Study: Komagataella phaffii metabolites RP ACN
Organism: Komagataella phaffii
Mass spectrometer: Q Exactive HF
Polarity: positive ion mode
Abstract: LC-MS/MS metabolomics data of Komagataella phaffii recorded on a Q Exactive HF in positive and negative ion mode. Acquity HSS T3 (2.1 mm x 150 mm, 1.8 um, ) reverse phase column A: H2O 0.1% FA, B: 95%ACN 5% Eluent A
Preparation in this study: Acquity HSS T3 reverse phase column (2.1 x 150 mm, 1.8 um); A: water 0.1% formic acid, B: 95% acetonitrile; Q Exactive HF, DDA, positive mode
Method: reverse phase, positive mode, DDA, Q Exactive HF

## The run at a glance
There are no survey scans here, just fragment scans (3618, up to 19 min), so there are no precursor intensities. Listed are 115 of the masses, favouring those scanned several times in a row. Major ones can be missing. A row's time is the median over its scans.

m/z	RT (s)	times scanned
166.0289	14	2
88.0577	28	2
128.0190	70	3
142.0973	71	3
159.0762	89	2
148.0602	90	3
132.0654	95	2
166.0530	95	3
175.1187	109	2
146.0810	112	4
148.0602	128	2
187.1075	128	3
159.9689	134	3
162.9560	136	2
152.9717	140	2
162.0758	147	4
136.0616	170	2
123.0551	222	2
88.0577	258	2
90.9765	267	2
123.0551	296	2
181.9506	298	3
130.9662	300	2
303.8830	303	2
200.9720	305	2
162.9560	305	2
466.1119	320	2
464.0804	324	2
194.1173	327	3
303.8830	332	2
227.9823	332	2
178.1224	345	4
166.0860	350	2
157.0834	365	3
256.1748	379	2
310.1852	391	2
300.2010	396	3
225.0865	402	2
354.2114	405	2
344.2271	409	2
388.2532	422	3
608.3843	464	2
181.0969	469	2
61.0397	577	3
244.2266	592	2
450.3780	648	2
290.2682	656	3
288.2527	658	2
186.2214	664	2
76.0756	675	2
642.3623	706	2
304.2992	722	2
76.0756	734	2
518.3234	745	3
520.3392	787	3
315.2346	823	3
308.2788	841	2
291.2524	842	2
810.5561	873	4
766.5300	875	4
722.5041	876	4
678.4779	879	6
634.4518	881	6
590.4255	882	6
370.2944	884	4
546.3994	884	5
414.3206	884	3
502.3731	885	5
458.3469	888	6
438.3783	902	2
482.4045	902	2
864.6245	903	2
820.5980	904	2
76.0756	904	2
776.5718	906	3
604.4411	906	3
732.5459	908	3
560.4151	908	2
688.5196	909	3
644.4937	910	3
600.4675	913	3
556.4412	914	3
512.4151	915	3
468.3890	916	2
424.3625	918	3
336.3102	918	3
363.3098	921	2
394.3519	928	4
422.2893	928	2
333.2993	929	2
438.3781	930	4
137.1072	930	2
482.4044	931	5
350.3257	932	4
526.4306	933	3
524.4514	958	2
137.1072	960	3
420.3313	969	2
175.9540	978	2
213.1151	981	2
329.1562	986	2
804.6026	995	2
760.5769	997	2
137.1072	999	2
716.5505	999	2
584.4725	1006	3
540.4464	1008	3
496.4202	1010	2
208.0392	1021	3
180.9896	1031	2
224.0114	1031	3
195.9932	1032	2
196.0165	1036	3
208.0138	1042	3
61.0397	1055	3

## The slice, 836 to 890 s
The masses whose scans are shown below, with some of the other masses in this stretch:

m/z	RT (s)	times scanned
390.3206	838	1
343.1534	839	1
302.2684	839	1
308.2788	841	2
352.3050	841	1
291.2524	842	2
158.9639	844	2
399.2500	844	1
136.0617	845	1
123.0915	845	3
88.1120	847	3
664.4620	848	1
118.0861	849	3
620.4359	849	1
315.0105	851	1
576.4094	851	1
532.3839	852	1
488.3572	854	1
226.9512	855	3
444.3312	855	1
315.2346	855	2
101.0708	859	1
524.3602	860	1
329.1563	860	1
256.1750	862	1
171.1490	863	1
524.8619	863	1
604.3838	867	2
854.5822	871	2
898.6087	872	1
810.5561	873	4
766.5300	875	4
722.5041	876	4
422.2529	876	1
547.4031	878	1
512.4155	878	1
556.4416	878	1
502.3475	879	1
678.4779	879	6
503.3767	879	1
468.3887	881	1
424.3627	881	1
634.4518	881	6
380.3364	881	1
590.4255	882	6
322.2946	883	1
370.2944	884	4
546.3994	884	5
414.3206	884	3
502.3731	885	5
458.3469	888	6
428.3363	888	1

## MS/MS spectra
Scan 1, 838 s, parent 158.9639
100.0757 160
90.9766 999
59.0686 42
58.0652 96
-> Formula: undetermined. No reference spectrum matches.

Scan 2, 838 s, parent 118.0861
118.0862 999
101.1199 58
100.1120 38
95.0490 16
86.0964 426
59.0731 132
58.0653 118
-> Mass differences fit C2H4O2 to 58.0653. Composition C5H12NO2+; not identified further.

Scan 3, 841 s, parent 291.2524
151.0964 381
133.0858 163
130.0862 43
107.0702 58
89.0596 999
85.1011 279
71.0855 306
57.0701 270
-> Assigned product ions: 151.0964 C6H15O4+, 71.0855 C5H11+. [M+H]+ of C16H34O4; a weak lead is 2-[2-(2-decoxyethoxy)ethoxy]ethanol, CCCCCCCCCCOCCOCCOCCO or something close to it. Likely class: Organooxygen compounds.

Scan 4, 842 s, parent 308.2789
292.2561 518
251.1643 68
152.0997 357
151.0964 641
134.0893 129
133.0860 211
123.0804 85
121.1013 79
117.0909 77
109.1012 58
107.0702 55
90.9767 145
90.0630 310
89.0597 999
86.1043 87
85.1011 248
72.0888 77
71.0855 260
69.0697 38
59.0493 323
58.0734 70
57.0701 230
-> Elutes with scan 3, and together they fit one molecule, C16H34O4, as [M+H]+ there and [M+NH4]+ here. [M+NH4]+ of C16H34O4; a weak lead is 2-[2-(2-decoxyethoxy)ethoxy]ethanol, CCCCCCCCCCOCCOCCOCCO or something close to it.

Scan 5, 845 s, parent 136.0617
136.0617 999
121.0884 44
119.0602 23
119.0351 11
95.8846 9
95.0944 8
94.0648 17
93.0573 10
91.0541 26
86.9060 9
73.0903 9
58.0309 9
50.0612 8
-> Mass differences fit NH3 to 119.0351. Best ion formula, uncertain: C5H6N5+.

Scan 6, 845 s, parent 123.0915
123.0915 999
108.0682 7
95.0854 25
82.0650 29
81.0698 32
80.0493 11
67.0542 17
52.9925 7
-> By mass alone: 95.0854 C7H11+, 82.0650 C5H8N+, 81.0698 C6H9+, 80.0493 C5H6N+, 67.0542 C5H7+. Ranked ion formulas (unconfirmed): C7H11N2+, score 0.90. If right, neutral C7H10N2, [M+H]+. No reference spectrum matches.

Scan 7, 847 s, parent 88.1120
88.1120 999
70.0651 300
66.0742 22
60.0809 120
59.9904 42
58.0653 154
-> Mass differences fit C2H4 to 60.0809. Ion C5H14N+, likely [M+H]+ of C5H13N; structure open.

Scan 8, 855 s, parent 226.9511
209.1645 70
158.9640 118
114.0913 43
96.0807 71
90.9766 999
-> Reads as salt cluster ion.

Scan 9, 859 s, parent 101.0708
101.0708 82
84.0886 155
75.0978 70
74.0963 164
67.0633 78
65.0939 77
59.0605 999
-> Mass differences fit C2H2O to 59.0605. By mass alone: 59.0605 C2H7N2+. Ranked ion formulas (unconfirmed): C4H9N2O+, score 0.10. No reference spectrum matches.

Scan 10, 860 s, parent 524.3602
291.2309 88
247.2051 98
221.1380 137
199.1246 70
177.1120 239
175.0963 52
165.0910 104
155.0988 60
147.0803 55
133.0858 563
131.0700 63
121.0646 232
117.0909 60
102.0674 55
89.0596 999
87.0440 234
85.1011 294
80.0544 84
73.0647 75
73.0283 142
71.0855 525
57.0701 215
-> By mass alone: 133.0858 C6H13O3+, 89.0596 C4H9O2+, 87.0440 C4H7O2+, 85.1011 C6H13+, 71.0855 C5H11+. Often a marker: 133.0858 (polyethylene glycol unit), 89.0596 (polyethylene glycol unit); isomers are possible. Formula: undetermined. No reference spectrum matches.

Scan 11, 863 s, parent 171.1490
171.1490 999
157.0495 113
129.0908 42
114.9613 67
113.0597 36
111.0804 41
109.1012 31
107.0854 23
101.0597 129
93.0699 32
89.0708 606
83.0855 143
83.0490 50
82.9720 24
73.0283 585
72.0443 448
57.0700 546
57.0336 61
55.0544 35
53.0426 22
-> Fragment formulas: 89.0708 C3H9N2O+, 83.0855 C6H11+, 72.0443 C3H6NO+, 57.0700 C4H9+. Ion C9H19N2O+, likely [M+H]+ of C9H18N2O; structure open.
Candidates for C9H18N2O [M+H]+, with the chance of each:
3-Cyclohexyl-1,1-dimethylurea, CN(C)C(=O)NC1CCCCC1, p=0.29
none of these, p=0.71

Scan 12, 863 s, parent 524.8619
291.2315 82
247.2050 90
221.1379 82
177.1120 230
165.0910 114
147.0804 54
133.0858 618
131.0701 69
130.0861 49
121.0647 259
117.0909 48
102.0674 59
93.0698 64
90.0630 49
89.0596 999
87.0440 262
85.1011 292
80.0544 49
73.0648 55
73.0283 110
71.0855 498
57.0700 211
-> By mass alone: 133.0858 C6H13O3+, 89.0596 C4H9O2+, 87.0440 C4H7O2+, 85.1011 C6H13+, 71.0855 C5H11+. Often a marker: 133.0858 (polyethylene glycol unit), 89.0596 (polyethylene glycol unit); isomers are possible. Formula: undetermined. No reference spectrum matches.

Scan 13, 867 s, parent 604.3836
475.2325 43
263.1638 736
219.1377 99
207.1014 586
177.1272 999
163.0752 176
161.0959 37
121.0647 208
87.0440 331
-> Likely Cc1cc(CCC(=O)OCCOCCOCCOC(=O)CCc2cc(C)c(O)c(C(C)(C)C)c2)cc(C(C)(C)C)c1O (C34H50O8, [M+NH4]+).
Candidates for C34H50O8 [M+NH4]+, with the chance of each:
Cc1cc(CCC(=O)OCCOCCOCCOC(=O)CCc2cc(C)c(O)c(C(C)(C)C)c2)cc(C(C)(C)C)c1O, p=0.85
none of these, p=0.15

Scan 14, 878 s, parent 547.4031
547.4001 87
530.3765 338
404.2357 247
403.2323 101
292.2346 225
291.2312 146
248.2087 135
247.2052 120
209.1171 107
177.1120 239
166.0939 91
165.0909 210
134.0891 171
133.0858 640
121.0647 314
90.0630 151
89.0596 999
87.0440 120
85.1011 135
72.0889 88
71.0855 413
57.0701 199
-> Mass differences fit NH3 to 530.3765. By mass alone: 133.0858 C6H13O3+, 121.0647 C8H9O+, 89.0596 C4H9O2+, 71.0855 C5H11+, 57.0701 C4H9+. Often a marker: 133.0858 (polyethylene glycol unit), 89.0596 (polyethylene glycol unit); isomers are possible. Formula: undetermined. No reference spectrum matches.

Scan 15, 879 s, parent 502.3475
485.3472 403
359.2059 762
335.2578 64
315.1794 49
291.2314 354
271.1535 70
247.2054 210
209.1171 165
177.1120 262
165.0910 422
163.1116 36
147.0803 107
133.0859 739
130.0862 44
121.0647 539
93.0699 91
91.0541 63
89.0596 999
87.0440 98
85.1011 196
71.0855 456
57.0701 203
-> By mass alone: 165.0910 C10H13O2+, 133.0859 C6H13O3+, 121.0647 C8H9O+, 89.0596 C4H9O2+, 71.0855 C5H11+. Often a marker: 133.0859 (polyethylene glycol unit), 89.0596 (polyethylene glycol unit); isomers are possible. Ranked ion formulas (unconfirmed): C25H48N3O7+, score 0.12. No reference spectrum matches.

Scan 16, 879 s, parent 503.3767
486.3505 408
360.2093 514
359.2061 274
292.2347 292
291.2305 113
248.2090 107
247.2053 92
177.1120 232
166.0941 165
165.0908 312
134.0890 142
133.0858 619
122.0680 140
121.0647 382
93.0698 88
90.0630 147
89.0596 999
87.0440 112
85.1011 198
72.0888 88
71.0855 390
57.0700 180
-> Mass differences fit NH3 to 486.3505. By mass alone: 133.0858 C6H13O3+, 121.0647 C8H9O+, 89.0596 C4H9O2+, 85.1011 C6H13+, 71.0855 C5H11+. Often a marker: 133.0858 (polyethylene glycol unit), 89.0596 (polyethylene glycol unit); isomers are possible. Formula: undetermined. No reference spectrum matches.

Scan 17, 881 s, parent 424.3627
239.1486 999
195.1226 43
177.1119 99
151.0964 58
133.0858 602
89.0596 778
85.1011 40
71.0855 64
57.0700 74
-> [M+NH4]+ of C22H46O6; probably Laureth-5, CCCCCCCCCCCCOCCOCCOCCOCCOCCO or a near isomer.
Candidates for C22H46O6 [M+NH4]+, with the chance of each:
Laureth-5, CCCCCCCCCCCCOCCOCCOCCOCCOCCO, p=0.49
CCCCCCCCCCC(C)OCCOCCOCCOCCOCCO, p=0.17
CCCCCCCCCC(CC)OCCOCCOCCOCCOCCO, p=0.09
CCCCCCCC(CCCC)OCCOCCOCCOCCOCCO, p=0.04
none of these, p=0.21

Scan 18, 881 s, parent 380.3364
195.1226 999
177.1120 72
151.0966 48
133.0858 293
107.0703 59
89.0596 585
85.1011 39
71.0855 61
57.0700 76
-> Peaks explained: 195.1226 C8H19O5+, 151.0966 C6H15O4+, 107.0703 C4H11O3+, 71.0855 C5H11+, 57.0700 C4H9+. [M+NH4]+ of C20H42O5; a weak lead is 3,6,9,12-Tetraoxatetracosan-1-ol, CCCCCCCCCCCCOCCOCCOCCOCCO or something close to it.

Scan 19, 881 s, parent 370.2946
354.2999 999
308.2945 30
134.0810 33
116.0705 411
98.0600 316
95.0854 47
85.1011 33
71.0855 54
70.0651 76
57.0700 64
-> Best ion formula, uncertain: C21H40NO4+.

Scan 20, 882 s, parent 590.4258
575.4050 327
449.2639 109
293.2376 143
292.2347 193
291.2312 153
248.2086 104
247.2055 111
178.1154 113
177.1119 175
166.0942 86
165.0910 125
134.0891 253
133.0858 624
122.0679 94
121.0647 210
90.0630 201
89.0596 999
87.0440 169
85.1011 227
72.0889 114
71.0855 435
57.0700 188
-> [M+NH4]+ of C31H56O9; a weak lead is CCCCCCCCCc1ccc(OCCOCCOCCOCCOCCOCCOCCOCCO)cc1 or something close to it.
Candidates for C31H56O9 [M+NH4]+, with the chance of each:
CCCCCCCCCc1ccc(OCCOCCOCCOCCOCCOCCOCCOCCO)cc1, p=0.42
CCCCCCC(C)(C)c1ccc(OCCOCCOCCOCCOCCOCCOCCOCCO)cc1, p=0.07
CCC(C)CCC(CC)c1ccc(OCCOCCOCCOCCOCCOCCOCCOCCO)cc1, p=0.03
none of these, p=0.48

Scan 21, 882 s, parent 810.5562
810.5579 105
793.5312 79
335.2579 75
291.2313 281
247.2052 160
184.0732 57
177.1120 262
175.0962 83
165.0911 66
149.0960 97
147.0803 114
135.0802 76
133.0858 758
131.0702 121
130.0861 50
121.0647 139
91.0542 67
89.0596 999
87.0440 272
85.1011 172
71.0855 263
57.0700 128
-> [M+NH4]+ of C41H76O14; a weak lead is CCCCCCCCCc1ccc(OCCOCCOCCOCCOCCOCCOCCOCCOCCOCCOCCOCCOCCO)cc1 or something close to it.
Candidates for C41H76O14 [M+NH4]+, with the chance of each:
CCCCCCCCCc1ccc(OCCOCCOCCOCCOCCOCCOCCOCCOCCOCCOCCOCCOCCO)cc1, p=0.23
CCCCCCC(C)(C)c1ccc(OCCOCCOCCOCCOCCOCCOCCOCCOCCOCCOCCOCCOCCO)cc1, p=0.05
CCC(C)CCC(CC)c1ccc(OCCOCCOCCOCCOCCOCCOCCOCCOCCOCCOCCOCCOCCO)cc1, p=0.05
CCCCCC(C)(CC)c1ccc(OCCOCCOCCOCCOCCOCCOCCOCCOCCOCCOCCOCCOCCO)cc1, p=0.03
none of these, p=0.64

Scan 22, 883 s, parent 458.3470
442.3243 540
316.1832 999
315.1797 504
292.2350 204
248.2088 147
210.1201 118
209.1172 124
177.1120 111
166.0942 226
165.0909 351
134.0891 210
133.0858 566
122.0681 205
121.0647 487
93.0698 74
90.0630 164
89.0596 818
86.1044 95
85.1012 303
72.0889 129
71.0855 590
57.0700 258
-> Assigned ions: 315.1797 C16H27O6+, 165.0909 C10H13O2+, 121.0647 C8H9O+, 71.0855 C5H11+. Composition C25H48NO6+; not identified further.

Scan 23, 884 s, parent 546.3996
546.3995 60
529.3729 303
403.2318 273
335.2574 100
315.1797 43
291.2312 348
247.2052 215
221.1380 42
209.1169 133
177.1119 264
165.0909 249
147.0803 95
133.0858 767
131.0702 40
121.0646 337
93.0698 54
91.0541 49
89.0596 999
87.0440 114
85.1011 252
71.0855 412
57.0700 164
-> Mass differences fit NH3 to 529.3729. Fragment formulas: 529.3729 C29H53O8+, 403.2318 C20H35O8+, 291.2312 C19H31O2+, 121.0646 C8H9O+, 85.1011 C6H13+, 71.0855 C5H11+. [M+NH4]+ of C29H52O8; a weak lead is CCCCCCCCCc1ccc(OCCOCCOCCOCCOCCOCCOCCO)cc1 or something close to it. Likely class: Benzene and substituted derivatives.
Candidates for C29H52O8 [M+NH4]+, with the chance of each:
CCCCCCCCCc1ccc(OCCOCCOCCOCCOCCOCCOCCO)cc1, p=0.22
CCCCCCC(C)(C)c1ccc(OCCOCCOCCOCCOCCOCCOCCO)cc1, p=0.18
none of these, p=0.60

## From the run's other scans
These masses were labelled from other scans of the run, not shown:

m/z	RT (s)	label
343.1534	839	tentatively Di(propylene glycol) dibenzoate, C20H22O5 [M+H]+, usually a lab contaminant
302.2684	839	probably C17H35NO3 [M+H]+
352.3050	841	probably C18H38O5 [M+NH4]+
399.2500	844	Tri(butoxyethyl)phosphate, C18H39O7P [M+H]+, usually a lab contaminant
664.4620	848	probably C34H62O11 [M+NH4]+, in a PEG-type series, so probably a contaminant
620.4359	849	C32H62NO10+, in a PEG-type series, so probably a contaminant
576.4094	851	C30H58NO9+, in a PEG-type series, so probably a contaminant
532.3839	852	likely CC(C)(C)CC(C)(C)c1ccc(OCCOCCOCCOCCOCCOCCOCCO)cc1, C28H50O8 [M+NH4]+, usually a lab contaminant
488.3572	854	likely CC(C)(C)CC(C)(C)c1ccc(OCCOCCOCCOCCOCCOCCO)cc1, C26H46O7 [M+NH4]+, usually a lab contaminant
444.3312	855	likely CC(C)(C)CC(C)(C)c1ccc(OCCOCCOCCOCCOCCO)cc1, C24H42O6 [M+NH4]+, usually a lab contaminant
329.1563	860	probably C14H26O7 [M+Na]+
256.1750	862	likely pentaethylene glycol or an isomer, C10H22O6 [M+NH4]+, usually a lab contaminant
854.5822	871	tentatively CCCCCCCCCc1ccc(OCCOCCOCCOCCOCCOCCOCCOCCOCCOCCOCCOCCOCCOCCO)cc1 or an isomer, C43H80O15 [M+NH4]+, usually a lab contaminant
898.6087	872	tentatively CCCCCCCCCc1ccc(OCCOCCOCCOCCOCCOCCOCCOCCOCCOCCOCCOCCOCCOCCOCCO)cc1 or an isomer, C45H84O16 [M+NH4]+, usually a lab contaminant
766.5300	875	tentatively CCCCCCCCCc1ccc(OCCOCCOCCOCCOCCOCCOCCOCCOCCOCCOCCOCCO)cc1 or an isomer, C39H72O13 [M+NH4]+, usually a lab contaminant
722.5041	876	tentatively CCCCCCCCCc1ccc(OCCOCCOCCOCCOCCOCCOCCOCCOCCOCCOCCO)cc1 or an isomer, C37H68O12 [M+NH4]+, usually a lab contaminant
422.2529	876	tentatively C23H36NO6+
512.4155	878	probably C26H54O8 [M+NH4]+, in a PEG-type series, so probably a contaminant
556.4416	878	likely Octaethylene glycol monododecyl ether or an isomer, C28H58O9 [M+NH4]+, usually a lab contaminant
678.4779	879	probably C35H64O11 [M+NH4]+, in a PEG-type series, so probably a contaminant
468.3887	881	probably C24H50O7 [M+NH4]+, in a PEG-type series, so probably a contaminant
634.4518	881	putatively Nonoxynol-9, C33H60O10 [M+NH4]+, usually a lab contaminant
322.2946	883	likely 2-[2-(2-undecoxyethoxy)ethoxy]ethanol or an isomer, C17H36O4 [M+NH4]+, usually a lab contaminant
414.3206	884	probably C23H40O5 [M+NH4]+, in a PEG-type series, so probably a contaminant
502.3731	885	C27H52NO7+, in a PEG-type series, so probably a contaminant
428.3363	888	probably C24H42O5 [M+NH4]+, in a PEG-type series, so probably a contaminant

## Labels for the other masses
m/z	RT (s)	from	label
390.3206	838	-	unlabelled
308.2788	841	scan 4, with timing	probably [M+NH4]+ of the molecule that gives 291.2524 (tentatively 2-[2-(2-decoxyethoxy)ethoxy]ethanol or an isomer), usually a lab contaminant
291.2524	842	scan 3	tentatively 2-[2-(2-decoxyethoxy)ethoxy]ethanol or an isomer, C16H34O4 [M+H]+, usually a lab contaminant
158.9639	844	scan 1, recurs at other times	unlabelled (perhaps background, or a peak's tail)
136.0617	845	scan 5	tentatively C5H6N5+
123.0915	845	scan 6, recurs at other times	unlabelled (perhaps background, or a peak's tail)
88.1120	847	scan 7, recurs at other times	probably C5H13N [M+H]+ (perhaps background, or a peak's tail)
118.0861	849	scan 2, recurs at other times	probably C5H12NO2+ (perhaps background, or a peak's tail)
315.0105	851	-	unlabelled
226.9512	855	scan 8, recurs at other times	probably a salt cluster ion (perhaps background, or a peak's tail)
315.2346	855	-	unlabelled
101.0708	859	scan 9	unlabelled
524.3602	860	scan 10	unlabelled
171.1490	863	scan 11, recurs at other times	probably C9H18N2O [M+H]+ (perhaps background, or a peak's tail)
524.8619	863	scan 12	unlabelled
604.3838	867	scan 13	likely Cc1cc(CCC(=O)OCCOCCOCCOC(=O)CCc2cc(C)c(O)c(C(C)(C)C)c2)cc(C(C)(C)C)c1O, C34H50O8 [M+NH4]+, usually a lab contaminant
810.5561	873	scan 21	tentatively CCCCCCCCCc1ccc(OCCOCCOCCOCCOCCOCCOCCOCCOCCOCCOCCOCCOCCO)cc1 or an isomer, C41H76O14 [M+NH4]+, usually a lab contaminant
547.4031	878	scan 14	unlabelled
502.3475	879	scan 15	unlabelled
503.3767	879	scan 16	unlabelled
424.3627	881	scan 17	likely Laureth-5 or an isomer, C22H46O6 [M+NH4]+, usually a lab contaminant
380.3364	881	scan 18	tentatively 3,6,9,12-Tetraoxatetracosan-1-ol or an isomer, C20H42O5 [M+NH4]+, usually a lab contaminant
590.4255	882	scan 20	tentatively CCCCCCCCCc1ccc(OCCOCCOCCOCCOCCOCCOCCOCCO)cc1 or an isomer, C31H56O9 [M+NH4]+, usually a lab contaminant
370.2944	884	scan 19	tentatively C21H40NO4+, in a PEG-type series, so probably a contaminant
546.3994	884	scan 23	tentatively CCCCCCCCCc1ccc(OCCOCCOCCOCCOCCOCCOCCO)cc1 or an isomer, C29H52O8 [M+NH4]+, usually a lab contaminant
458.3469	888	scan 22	C25H48NO6+, in a PEG-type series, so probably a contaminant

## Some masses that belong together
- At 842 s, 2 masses probably come from one molecule, tentatively 2-[2-(2-decoxyethoxy)ethoxy]ethanol or an isomer (C16H34O4), usually a lab contaminant: 291.2524 [M+H]+ and 308.2788 [M+NH4]+.